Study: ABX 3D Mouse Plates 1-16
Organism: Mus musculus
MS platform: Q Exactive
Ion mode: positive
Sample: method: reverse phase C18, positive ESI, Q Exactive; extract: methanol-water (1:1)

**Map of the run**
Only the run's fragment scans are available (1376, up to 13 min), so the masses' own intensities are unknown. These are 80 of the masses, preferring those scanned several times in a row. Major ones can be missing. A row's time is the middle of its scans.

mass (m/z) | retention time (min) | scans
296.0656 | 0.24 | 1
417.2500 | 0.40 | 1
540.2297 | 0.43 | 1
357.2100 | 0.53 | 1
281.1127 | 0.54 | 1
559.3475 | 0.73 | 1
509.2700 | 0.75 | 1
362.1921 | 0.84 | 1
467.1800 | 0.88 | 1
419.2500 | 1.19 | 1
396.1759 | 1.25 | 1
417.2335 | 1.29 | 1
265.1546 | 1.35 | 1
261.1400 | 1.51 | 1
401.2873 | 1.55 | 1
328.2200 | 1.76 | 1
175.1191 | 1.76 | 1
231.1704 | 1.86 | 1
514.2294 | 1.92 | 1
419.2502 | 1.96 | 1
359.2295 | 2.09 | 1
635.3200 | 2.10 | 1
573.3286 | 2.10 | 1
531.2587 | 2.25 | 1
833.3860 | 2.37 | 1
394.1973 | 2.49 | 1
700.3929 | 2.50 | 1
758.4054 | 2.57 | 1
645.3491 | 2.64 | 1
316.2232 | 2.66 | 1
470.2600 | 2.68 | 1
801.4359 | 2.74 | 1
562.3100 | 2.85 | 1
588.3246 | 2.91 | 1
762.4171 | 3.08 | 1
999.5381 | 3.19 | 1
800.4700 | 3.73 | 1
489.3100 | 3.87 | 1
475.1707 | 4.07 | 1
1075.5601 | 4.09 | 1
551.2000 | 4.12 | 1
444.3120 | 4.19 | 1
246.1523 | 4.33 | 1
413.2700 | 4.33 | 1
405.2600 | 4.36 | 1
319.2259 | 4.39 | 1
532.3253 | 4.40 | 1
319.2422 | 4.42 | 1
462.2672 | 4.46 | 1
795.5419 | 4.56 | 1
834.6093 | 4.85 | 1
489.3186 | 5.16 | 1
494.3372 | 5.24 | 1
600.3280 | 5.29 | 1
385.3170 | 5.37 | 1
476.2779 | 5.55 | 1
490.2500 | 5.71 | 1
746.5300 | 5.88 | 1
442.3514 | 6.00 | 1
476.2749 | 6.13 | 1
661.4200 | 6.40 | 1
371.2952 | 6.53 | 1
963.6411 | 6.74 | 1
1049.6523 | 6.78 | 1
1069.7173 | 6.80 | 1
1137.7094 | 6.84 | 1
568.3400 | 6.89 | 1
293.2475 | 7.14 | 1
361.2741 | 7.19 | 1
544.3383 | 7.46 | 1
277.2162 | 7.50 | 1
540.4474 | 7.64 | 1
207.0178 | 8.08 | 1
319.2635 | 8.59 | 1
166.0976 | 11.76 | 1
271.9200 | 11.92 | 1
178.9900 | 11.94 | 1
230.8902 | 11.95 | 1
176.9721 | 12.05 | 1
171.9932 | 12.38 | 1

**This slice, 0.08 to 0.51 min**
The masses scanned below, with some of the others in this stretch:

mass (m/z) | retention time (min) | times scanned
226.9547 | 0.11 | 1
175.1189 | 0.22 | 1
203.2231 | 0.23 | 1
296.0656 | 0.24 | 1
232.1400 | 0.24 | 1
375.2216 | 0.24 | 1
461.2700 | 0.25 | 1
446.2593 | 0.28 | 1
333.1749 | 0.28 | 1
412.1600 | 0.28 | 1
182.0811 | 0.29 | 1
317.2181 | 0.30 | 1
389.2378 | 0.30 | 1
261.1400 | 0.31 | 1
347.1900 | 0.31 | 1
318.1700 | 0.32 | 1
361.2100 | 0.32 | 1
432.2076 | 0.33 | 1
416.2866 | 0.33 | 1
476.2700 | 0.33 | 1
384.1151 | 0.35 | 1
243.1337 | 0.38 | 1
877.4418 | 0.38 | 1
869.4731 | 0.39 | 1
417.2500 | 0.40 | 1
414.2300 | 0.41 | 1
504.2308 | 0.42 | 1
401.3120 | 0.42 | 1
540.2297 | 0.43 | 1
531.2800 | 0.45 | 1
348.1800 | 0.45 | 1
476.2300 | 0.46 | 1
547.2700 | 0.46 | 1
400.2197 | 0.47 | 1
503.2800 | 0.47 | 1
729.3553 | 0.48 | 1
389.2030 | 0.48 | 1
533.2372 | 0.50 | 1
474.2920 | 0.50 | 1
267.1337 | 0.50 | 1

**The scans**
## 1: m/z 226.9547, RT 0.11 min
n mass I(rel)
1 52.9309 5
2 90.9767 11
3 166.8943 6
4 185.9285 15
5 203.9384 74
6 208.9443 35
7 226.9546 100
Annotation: Reads as inorganic or metal-containing ion.

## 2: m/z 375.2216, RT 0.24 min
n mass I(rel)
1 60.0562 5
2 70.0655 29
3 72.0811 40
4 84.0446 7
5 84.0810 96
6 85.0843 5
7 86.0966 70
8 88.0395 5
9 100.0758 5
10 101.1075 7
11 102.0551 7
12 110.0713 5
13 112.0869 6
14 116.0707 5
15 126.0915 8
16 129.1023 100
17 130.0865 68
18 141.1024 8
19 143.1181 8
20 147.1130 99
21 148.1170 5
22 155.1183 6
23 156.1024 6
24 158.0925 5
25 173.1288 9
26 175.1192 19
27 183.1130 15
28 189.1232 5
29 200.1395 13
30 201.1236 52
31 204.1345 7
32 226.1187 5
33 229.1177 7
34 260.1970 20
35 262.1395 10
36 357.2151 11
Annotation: By mass alone: 173.1288 C8H17N2O2+, 158.0925 C6H12N3O2+, 156.1024 C8H14NO2+, 155.1183 C8H15N2O+, 147.1130 C6H15N2O2+, 143.1181 C7H15N2O+, 141.1024 C7H13N2O+, 130.0865 C6H12NO2+, 126.0915 C7H12NO+, 112.0869 C5H10N3+, 110.0713 C5H8N3+, 102.0551 C4H8NO2+, 101.1075 C5H13N2+, 100.0758 C5H10NO+, 88.0395 C3H6NO2+, 86.0966 C5H12N+, 84.0810 C5H10N+, 84.0446 C4H6NO+, 72.0811 C4H10N+, 70.0655 C4H8N+. Often a marker: 86.0966 (leucine or isoleucine immonium), 84.0810 (lysine or pipecolate immonium), 70.0655 (proline immonium); isomers are possible.

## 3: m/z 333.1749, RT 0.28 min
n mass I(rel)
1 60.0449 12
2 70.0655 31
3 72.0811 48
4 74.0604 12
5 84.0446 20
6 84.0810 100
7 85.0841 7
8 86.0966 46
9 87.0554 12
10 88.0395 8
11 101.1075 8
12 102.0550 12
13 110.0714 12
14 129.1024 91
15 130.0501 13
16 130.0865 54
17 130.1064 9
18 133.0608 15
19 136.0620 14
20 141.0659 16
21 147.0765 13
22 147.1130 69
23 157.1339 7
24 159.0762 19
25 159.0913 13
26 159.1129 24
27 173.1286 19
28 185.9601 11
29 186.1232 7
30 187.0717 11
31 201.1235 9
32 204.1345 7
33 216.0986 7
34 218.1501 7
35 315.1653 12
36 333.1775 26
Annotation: Ion formula probably C13H25N4O6+.
Assigned peaks:
  m/z 60.0449 C2H6NO+
  m/z 70.0655 C4H8N+
  m/z 72.0811 C4H10N+
  m/z 74.0604 C3H8NO+
  m/z 84.0446 C4H6NO+
  m/z 84.0810 C5H10N+
  m/z 86.0966 C5H12N+
  m/z 87.0554 C3H7N2O+
  m/z 88.0395 C3H6NO2+
  m/z 101.1075 C5H13N2+
  m/z 102.0550 C4H8NO2+
  m/z 110.0714 C5H8N3+
  m/z 130.0501 C5H8NO3+
  m/z 130.0865 C6H12NO2+
  m/z 133.0608 C4H9N2O3+
  m/z 141.0659 C6H9N2O2+
  m/z 147.0765 C5H11N2O3+
  m/z 147.1130 C6H15N2O2+
  m/z 157.1339 C8H17N2O+
  m/z 159.0762 C6H11N2O3+
  m/z 159.0913 C10H11N2+
  m/z 159.1129 C7H15N2O2+
  m/z 173.1286 C8H17N2O2+
  m/z 186.1232 C8H16N3O2+
  m/z 187.0717 C7H11N2O4+
  m/z 201.1235 C9H17N2O3+
  m/z 204.1345 C8H18N3O3+
  m/z 216.0986 C8H14N3O4+
  m/z 218.1501 C9H20N3O3+
  m/z 333.1775 precursor

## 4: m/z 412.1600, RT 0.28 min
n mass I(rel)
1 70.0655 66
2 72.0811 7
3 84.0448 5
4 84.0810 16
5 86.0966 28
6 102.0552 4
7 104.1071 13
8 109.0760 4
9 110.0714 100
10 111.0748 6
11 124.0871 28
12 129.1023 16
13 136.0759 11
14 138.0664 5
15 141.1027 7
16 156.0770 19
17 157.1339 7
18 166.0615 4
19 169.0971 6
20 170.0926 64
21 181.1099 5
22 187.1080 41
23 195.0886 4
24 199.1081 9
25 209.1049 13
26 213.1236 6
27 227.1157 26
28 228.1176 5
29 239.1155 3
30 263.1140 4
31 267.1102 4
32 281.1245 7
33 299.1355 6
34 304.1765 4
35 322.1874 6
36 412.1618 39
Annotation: By mass alone: 170.0926 C7H12N3O2+, 157.1339 C8H17N2O+, 156.0770 C6H10N3O2+, 141.1027 C7H13N2O+, 136.0759 C8H10NO+, 124.0871 C6H10N3+, 110.0714 C5H8N3+, 104.1071 C5H14NO+, 86.0966 C5H12N+, 84.0810 C5H10N+, 72.0811 C4H10N+, 70.0655 C4H8N+. Often a marker: 110.0714 (histidine immonium), 86.0966 (leucine or isoleucine immonium), 84.0810 (lysine or pipecolate immonium); isomers are possible.

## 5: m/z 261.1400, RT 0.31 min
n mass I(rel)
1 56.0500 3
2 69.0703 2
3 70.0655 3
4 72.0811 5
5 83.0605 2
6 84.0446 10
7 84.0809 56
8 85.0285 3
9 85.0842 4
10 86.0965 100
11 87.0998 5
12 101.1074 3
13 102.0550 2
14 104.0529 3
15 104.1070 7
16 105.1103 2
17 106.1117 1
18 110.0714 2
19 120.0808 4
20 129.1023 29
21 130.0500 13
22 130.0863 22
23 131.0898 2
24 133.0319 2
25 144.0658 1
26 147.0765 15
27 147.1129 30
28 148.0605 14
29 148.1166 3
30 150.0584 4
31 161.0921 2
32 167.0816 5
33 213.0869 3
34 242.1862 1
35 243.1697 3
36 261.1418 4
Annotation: By mass alone: 147.1129 C6H15N2O2+, 130.0863 C6H12NO2+, 104.1070 C5H14NO+, 86.0965 C5H12N+, 84.0809 C5H10N+, 84.0446 C4H6NO+, 72.0811 C4H10N+. Often a marker: 86.0965 (leucine or isoleucine immonium), 84.0809 (lysine or pipecolate immonium); isomers are possible.

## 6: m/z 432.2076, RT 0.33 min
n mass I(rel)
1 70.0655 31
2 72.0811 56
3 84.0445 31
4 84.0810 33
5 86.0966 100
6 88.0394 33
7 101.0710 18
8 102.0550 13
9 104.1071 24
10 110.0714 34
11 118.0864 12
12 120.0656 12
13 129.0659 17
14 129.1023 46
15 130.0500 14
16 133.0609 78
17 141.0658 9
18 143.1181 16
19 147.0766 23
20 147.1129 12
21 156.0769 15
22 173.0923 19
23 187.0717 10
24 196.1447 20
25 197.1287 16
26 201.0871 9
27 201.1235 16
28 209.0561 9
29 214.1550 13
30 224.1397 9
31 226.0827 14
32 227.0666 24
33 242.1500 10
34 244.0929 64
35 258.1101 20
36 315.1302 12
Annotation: Likely formula C17H29N5O8 ([M+H]+, ion C17H30N5O8+).
Assigned peaks:
  m/z 70.0655 C4H8N+
  m/z 72.0811 C4H10N+
  m/z 84.0445 C4H6NO+
  m/z 84.0810 C5H10N+
  m/z 86.0966 C5H12N+
  m/z 88.0394 C3H6NO2+
  m/z 101.0710 C4H9N2O+
  m/z 102.0550 C4H8NO2+
  m/z 104.1071 C5H14NO+
  m/z 110.0714 C5H8N3+
  m/z 118.0864 C5H12NO2+
  m/z 120.0656 C4H10NO3+
  m/z 129.0659 C5H9N2O2+
  m/z 130.0500 C5H8NO3+
  m/z 133.0609 C4H9N2O3+
  m/z 141.0658 C6H9N2O2+
  m/z 143.1181 C7H15N2O+
  m/z 147.0766 C5H11N2O3+
  m/z 147.1129 C6H15N2O2+
  m/z 156.0769 C6H10N3O2+
  m/z 173.0923 C7H13N2O3+
  m/z 187.0717 C7H11N2O4+
  m/z 196.1447 C10H18N3O+
  m/z 197.1287 C10H17N2O2+
  m/z 201.0871 C8H13N2O4+
  m/z 201.1235 C9H17N2O3+
  m/z 209.0561 C9H9N2O4+
  m/z 214.1550 C10H20N3O2+
  m/z 224.1397 C11H18N3O2+
  m/z 226.0827 C9H12N3O4+
  m/z 227.0666 C9H11N2O5+
  m/z 242.1500 C11H20N3O3+
  m/z 244.0929 C9H14N3O5+
  m/z 258.1101 C12H18O6+•
  m/z 315.1302 C12H19N4O6+
Candidates for C17H29N5O8 [M+H]+, with the chance of each:
  CC(NC(=O)C(CCC(N)=O)NC(=O)C(N)CC(=O)O)C(=O)NC(C(=O)O)C(C)C (in silico), p=0.15
  not listed, p=0.85

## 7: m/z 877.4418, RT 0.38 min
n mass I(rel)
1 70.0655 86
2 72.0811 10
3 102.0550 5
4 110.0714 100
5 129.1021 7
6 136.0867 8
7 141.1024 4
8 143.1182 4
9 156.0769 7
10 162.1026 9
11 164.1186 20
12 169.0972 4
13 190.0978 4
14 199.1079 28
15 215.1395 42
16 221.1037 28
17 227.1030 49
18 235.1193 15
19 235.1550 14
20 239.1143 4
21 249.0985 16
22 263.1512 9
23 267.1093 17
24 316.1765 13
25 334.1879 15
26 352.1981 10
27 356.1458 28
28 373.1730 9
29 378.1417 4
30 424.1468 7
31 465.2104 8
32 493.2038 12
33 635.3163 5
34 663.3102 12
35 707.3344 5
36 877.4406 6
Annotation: By mass alone: 164.1186 C9H14N3+, 162.1026 C9H12N3+, 156.0769 C6H10N3O2+, 136.0867 C7H10N3+, 110.0714 C5H8N3+, 72.0811 C4H10N+, 70.0655 C4H8N+. Often a marker: 110.0714 (histidine immonium), 70.0655 (proline immonium); isomers are possible.

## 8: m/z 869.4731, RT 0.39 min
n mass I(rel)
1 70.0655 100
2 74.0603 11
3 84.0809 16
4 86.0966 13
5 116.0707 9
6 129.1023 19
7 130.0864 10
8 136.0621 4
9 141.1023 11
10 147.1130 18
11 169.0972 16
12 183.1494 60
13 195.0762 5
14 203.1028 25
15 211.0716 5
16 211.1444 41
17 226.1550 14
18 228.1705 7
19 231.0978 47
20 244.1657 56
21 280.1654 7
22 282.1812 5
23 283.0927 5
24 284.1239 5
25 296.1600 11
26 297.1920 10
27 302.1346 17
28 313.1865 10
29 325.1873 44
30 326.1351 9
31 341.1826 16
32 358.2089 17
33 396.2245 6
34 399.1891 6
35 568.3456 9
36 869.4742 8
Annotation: [M+H]+ of C38H64N10O13; a weak lead is CC(C)CC(NC(=O)C1CCCN1C(=O)C(C)NC(=O)C(CCC(=O)O)NC(=O)C(N)C(C)O)C(=O)NC(CC(N)=O)C(=O)N1CCCC1C(=O)NC(CCCCN)C(=O)O or something close to it.
Assigned peaks:
  m/z 70.0655 C4H8N+
  m/z 74.0603 C3H8NO+
  m/z 84.0809 C5H10N+
  m/z 86.0966 C5H12N+
  m/z 116.0707 C5H10NO2+
  m/z 130.0864 C6H12NO2+
  m/z 136.0621 C5H6N5+
  m/z 141.1023 C7H13N2O+
  m/z 147.1130 C6H15N2O2+
  m/z 169.0972 C8H13N2O2+
  m/z 183.1494 C10H19N2O+
  m/z 195.0762 C9H11N2O3+
  m/z 203.1028 C8H15N2O4+
  m/z 211.0716 C9H11N2O4+
  m/z 211.1444 C11H19N2O2+
  m/z 226.1550 C11H20N3O2+
  m/z 228.1705 C11H22N3O2+
  m/z 231.0978 C9H15N2O5+
  m/z 244.1657 C11H22N3O3+
  m/z 280.1654 C14H22N3O3+
  m/z 282.1812 C14H24N3O3+
  m/z 283.0927 C12H15N2O6+
  m/z 284.1239 C12H18N3O5+
  m/z 296.1600 C14H22N3O4+
  m/z 302.1346 C12H20N3O6+
  m/z 869.4742 precursor
Candidates for C38H64N10O13 [M+H]+, with the chance of each:
  CC(C)CC(NC(=O)C1CCCN1C(=O)C(C)NC(=O)C(CCC(=O)O)NC(=O)C(N)C(C)O)C(=O)NC(CC(N)=O)C(=O)N1CCCC1C(=O)NC(CCCCN)C(=O)O, p=0.26
  CCC(C)C(NC(=O)C1CCCN1C(=O)C(C)NC(=O)C(CCC(=O)O)NC(=O)C(N)C(C)O)C(=O)NC(CC(N)=O)C(=O)N1CCCC1C(=O)NC(CCCCN)C(=O)O (in silico), p=0.03
  not listed, p=0.71

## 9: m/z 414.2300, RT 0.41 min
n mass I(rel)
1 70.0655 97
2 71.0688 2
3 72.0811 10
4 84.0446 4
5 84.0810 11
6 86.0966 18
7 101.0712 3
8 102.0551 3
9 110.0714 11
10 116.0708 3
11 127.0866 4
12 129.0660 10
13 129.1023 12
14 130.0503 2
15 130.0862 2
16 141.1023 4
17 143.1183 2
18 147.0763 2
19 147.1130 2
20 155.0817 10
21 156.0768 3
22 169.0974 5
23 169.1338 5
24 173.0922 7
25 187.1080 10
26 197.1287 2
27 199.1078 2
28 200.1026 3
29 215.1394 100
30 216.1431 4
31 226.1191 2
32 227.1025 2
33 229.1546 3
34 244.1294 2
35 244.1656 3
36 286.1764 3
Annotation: By mass alone: 173.0922 C7H13N2O3+, 155.0817 C7H11N2O2+, 129.0660 C5H9N2O2+, 110.0714 C5H8N3+, 86.0966 C5H12N+, 84.0810 C5H10N+, 72.0811 C4H10N+, 70.0655 C4H8N+. Often a marker: 86.0966 (leucine or isoleucine immonium), 70.0655 (proline immonium); isomers are possible.

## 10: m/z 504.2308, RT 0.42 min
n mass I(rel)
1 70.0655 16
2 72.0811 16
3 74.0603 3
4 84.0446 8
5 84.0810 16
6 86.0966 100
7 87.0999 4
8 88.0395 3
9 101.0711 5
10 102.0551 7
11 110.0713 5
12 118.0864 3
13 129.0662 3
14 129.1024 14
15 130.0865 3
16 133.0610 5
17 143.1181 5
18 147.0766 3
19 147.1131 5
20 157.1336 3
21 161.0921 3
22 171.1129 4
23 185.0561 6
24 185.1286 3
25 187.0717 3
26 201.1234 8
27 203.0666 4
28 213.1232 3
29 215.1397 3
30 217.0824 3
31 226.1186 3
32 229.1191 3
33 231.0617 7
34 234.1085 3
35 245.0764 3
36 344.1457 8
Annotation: Ion formula probably C20H34N5O10+.
Assigned peaks:
  m/z 70.0655 C4H8N+
  m/z 72.0811 C4H10N+
  m/z 84.0446 C4H6NO+
  m/z 84.0810 C5H10N+
  m/z 86.0966 C5H12N+
  m/z 101.0711 C4H9N2O+
  m/z 102.0551 C4H8NO2+
  m/z 110.0713 C5H8N3+
  m/z 133.0610 C4H9N2O3+
  m/z 143.1181 C7H15N2O+
  m/z 147.1131 C6H15N2O2+
  m/z 185.0561 C7H9N2O4+
  m/z 201.1234 C9H17N2O3+
  m/z 203.0666 C7H11N2O5+
  m/z 231.0617 C8H11N2O6+
  m/z 344.1457 C14H22N3O7+

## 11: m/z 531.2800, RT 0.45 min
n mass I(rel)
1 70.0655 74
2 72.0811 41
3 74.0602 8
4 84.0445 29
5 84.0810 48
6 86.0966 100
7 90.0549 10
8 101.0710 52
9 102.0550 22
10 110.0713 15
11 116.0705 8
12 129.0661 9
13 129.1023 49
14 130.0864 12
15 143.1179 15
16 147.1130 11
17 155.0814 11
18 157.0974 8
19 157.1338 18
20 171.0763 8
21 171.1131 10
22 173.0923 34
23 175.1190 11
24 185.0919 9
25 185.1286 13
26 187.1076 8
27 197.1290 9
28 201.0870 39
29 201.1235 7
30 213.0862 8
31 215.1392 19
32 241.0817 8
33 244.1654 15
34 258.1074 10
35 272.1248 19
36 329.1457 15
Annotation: By mass alone: 173.0923 C7H13N2O3+, 171.1131 C8H15N2O2+, 171.0763 C7H11N2O3+, 157.1338 C8H17N2O+, 157.0974 C7H13N2O2+, 147.1130 C6H15N2O2+, 143.1179 C7H15N2O+, 130.0864 C6H12NO2+, 129.0661 C5H9N2O2+, 116.0705 C5H10NO2+, 110.0713 C5H8N3+, 102.0550 C4H8NO2+, 101.0710 C4H9N2O+, 90.0549 C3H8NO2+, 86.0966 C5H12N+, 84.0810 C5H10N+, 84.0445 C4H6NO+, 74.0602 C3H8NO+, 72.0811 C4H10N+, 70.0655 C4H8N+. Often a marker: 110.0713 (histidine immonium), 86.0966 (leucine or isoleucine immonium), 84.0810 (lysine or pipecolate immonium); isomers are possible.

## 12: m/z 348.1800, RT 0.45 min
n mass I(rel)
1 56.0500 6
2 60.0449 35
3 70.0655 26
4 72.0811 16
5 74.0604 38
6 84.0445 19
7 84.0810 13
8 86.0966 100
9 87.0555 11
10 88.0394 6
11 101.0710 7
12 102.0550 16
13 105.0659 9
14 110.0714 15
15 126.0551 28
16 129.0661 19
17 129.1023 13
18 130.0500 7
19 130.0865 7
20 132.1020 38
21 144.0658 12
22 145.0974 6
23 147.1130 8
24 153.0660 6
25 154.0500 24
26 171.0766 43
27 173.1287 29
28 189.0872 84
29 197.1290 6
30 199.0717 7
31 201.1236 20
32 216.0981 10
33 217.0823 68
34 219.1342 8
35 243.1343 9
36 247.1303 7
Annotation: By mass alone: 173.1287 C8H17N2O2+, 171.0766 C7H11N2O3+, 154.0500 C7H8NO3+, 153.0660 C7H9N2O2+, 147.1130 C6H15N2O2+, 145.0974 C6H13N2O2+, 144.0658 C6H10NO3+, 132.1020 C6H14NO2+, 130.0865 C6H12NO2+, 130.0500 C5H8NO3+, 129.0661 C5H9N2O2+, 126.0551 C6H8NO2+, 110.0714 C5H8N3+, 105.0659 C3H9N2O2+, 102.0550 C4H8NO2+, 101.0710 C4H9N2O+, 88.0394 C3H6NO2+, 87.0555 C3H7N2O+, 86.0966 C5H12N+, 84.0810 C5H10N+, 84.0445 C4H6NO+, 74.0604 C3H8NO+, 72.0811 C4H10N+, 70.0655 C4H8N+, 60.0449 C2H6NO+, 56.0500 C3H6N+. Often a marker: 110.0714 (histidine immonium), 86.0966 (leucine or isoleucine immonium), 84.0445 (glutamate or glutamine fragment); isomers are possible.

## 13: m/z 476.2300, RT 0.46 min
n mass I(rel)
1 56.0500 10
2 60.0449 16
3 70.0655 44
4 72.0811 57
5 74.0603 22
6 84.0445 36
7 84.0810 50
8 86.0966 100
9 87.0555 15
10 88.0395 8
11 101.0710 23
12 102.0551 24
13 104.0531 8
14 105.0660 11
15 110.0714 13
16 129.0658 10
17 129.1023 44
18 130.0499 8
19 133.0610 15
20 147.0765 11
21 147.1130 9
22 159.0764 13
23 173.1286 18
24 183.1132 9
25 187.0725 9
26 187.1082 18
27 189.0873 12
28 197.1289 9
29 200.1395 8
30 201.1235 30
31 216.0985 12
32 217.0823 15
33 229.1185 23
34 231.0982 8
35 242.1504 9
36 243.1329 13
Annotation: By mass alone: 173.1286 C8H17N2O2+, 159.0764 C6H11N2O3+, 147.1130 C6H15N2O2+, 147.0765 C5H11N2O3+, 130.0499 C5H8NO3+, 129.0658 C5H9N2O2+, 110.0714 C5H8N3+, 105.0660 C3H9N2O2+, 102.0551 C4H8NO2+, 101.0710 C4H9N2O+, 88.0395 C3H6NO2+, 87.0555 C3H7N2O+, 86.0966 C5H12N+, 84.0810 C5H10N+, 84.0445 C4H6NO+, 74.0603 C3H8NO+, 72.0811 C4H10N+, 70.0655 C4H8N+, 60.0449 C2H6NO+, 56.0500 C3H6N+. Often a marker: 86.0966 (leucine or isoleucine immonium), 84.0810 (lysine or pipecolate immonium), 84.0445 (glutamate or glutamine fragment); isomers are possible.

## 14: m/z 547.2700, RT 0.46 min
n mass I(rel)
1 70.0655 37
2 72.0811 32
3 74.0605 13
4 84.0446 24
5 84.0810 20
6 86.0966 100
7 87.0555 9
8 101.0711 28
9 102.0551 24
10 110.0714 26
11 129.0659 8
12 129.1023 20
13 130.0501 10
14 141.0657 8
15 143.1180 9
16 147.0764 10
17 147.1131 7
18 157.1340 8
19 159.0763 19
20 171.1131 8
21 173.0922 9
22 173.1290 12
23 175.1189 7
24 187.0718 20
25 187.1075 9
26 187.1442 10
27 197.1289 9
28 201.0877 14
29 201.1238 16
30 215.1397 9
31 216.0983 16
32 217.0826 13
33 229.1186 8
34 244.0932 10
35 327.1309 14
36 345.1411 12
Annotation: Ion formula probably C22H39N6O10+.
Assigned peaks:
  m/z 70.0655 C4H8N+
  m/z 72.0811 C4H10N+
  m/z 74.0605 C3H8NO+
  m/z 84.0446 C4H6NO+
  m/z 84.0810 C5H10N+
  m/z 86.0966 C5H12N+
  m/z 87.0555 C3H7N2O+
  m/z 101.0711 C4H9N2O+
  m/z 102.0551 C4H8NO2+
  m/z 110.0714 C5H8N3+
  m/z 129.0659 C5H9N2O2+
  m/z 130.0501 C5H8NO3+
  m/z 141.0657 C6H9N2O2+
  m/z 143.1180 C7H15N2O+
  m/z 147.0764 C5H11N2O3+
  m/z 147.1131 C6H15N2O2+
  m/z 157.1340 C8H17N2O+
  m/z 159.0763 C6H11N2O3+
  m/z 171.1131 C8H15N2O2+
  m/z 173.0922 C7H13N2O3+
  m/z 173.1290 C8H17N2O2+
  m/z 175.1189 C6H15N4O2+
  m/z 187.0718 C7H11N2O4+
  m/z 187.1075 C8H15N2O3+
  m/z 187.1442 C9H19N2O2+
  m/z 197.1289 C10H17N2O2+
  m/z 201.1238 C9H17N2O3+
  m/z 215.1397 C10H19N2O3+
  m/z 216.0983 C8H14N3O4+
  m/z 229.1186 C10H17N2O4+
  m/z 244.0932 C9H14N3O5+
  m/z 327.1309 C13H19N4O6+
  m/z 345.1411 C13H21N4O7+

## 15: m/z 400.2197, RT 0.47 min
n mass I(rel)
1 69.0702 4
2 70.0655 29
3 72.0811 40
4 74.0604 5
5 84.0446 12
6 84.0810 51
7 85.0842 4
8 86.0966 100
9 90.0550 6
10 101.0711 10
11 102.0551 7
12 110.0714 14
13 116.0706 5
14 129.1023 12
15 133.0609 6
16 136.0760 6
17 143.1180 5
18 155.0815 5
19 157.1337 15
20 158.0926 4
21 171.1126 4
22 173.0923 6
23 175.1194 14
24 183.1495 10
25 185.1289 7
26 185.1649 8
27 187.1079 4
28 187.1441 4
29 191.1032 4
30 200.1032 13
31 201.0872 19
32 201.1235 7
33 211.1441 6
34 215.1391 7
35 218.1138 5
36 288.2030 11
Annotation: Likely formula C17H29N5O6 ([M+H]+, ion C17H30N5O6+). A better scan would help confirm this.
Assigned peaks:
  m/z 69.0702 C5H9+
  m/z 70.0655 C4H8N+
  m/z 72.0811 C4H10N+
  m/z 74.0604 C3H8NO+
  m/z 84.0446 C4H6NO+
  m/z 84.0810 C5H10N+
  m/z 86.0966 C5H12N+
  m/z 90.0550 C3H8NO2+
  m/z 101.0711 C4H9N2O+
  m/z 102.0551 C4H8NO2+
  m/z 110.0714 C5H8N3+
  m/z 116.0706 C5H10NO2+
  m/z 133.0609 C4H9N2O3+
  m/z 136.0760 C8H10NO+
  m/z 143.1180 C7H15N2O+
  m/z 155.0815 C7H11N2O2+
  m/z 157.1337 C8H17N2O+
  m/z 173.0923 C7H13N2O3+
  m/z 175.1194 C6H15N4O2+
  m/z 183.1495 C10H19N2O+
  m/z 185.1289 C9H17N2O2+
  m/z 185.1649 C10H21N2O+
  m/z 187.1079 C8H15N2O3+
  m/z 187.1441 C9H19N2O2+
  m/z 200.1032 C8H14N3O3+
  m/z 201.0872 C8H13N2O4+
  m/z 201.1235 C9H17N2O3+
  m/z 211.1441 C11H19N2O2+
  m/z 215.1391 C10H19N2O3+
  m/z 218.1138 C8H16N3O4+
  m/z 288.2030 C12H26N5O3+

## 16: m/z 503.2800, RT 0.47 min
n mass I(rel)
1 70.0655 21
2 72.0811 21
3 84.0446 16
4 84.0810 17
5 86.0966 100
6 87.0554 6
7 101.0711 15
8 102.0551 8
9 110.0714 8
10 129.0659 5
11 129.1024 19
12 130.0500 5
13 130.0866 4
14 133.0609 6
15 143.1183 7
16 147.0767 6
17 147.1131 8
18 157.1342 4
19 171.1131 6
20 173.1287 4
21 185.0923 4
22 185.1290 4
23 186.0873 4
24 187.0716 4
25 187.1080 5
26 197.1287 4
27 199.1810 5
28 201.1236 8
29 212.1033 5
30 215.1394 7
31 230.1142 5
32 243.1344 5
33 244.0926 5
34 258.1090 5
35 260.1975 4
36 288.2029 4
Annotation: By mass alone: 171.1131 C8H15N2O2+, 147.1131 C6H15N2O2+, 147.0767 C5H11N2O3+, 143.1183 C7H15N2O+, 130.0500 C5H8NO3+, 129.0659 C5H9N2O2+, 110.0714 C5H8N3+, 102.0551 C4H8NO2+, 101.0711 C4H9N2O+, 87.0554 C3H7N2O+, 86.0966 C5H12N+, 84.0810 C5H10N+, 84.0446 C4H6NO+, 72.0811 C4H10N+, 70.0655 C4H8N+. Often a marker: 86.0966 (leucine or isoleucine immonium), 84.0810 (lysine or pipecolate immonium), 84.0446 (glutamate or glutamine fragment); isomers are possible. Tentative formulas, best first: C25H39N6O3S+, score 0.09.

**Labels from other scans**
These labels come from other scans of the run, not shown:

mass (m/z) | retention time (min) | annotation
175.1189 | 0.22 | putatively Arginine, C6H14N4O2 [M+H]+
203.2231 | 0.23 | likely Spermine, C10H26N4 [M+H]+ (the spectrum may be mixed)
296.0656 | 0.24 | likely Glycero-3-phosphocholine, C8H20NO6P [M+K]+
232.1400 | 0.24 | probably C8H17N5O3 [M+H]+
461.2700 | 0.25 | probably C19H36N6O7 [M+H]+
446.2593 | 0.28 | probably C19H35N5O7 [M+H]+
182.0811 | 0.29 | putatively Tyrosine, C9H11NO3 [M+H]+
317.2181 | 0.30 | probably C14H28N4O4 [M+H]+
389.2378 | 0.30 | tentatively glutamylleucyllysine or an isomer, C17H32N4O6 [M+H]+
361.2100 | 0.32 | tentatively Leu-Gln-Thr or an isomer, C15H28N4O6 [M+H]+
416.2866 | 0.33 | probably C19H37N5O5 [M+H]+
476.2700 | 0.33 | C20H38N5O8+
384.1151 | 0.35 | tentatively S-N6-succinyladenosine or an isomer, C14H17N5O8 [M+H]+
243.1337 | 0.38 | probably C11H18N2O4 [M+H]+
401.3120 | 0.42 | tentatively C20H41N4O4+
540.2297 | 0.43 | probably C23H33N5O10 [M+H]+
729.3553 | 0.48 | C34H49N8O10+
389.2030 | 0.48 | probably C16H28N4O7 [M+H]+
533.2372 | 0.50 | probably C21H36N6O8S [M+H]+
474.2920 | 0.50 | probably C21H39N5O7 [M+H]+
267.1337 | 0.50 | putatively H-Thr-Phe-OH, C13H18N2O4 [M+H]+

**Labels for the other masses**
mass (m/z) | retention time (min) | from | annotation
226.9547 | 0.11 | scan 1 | probably an inorganic or metal-containing ion
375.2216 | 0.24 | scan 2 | no label
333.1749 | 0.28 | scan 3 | tentatively C13H25N4O6+
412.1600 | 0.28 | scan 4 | no label
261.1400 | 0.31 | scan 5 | no label
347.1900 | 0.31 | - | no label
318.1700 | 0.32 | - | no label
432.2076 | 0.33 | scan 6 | probably C17H29N5O8 [M+H]+
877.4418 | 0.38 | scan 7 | no label
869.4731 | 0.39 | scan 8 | tentatively CC(C)CC(NC(=O)C1CCCN1C(=O)C(C)NC(=O)C(CCC(=O)O)NC(=O)C(N)C(C)O)C(=O)NC(CC(N)=O)C(=O)N1CCCC1C(=O)NC(CCCCN)C(=O)O or an isomer, C38H64N10O13 [M+H]+
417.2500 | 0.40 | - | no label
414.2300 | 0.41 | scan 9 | no label
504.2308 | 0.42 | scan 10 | tentatively C20H34N5O10+
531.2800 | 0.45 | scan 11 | no label
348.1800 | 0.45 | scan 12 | no label
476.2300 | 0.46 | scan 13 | no label
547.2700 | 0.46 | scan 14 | tentatively C22H39N6O10+
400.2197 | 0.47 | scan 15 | probably C17H29N5O6 [M+H]+
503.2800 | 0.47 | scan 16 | no label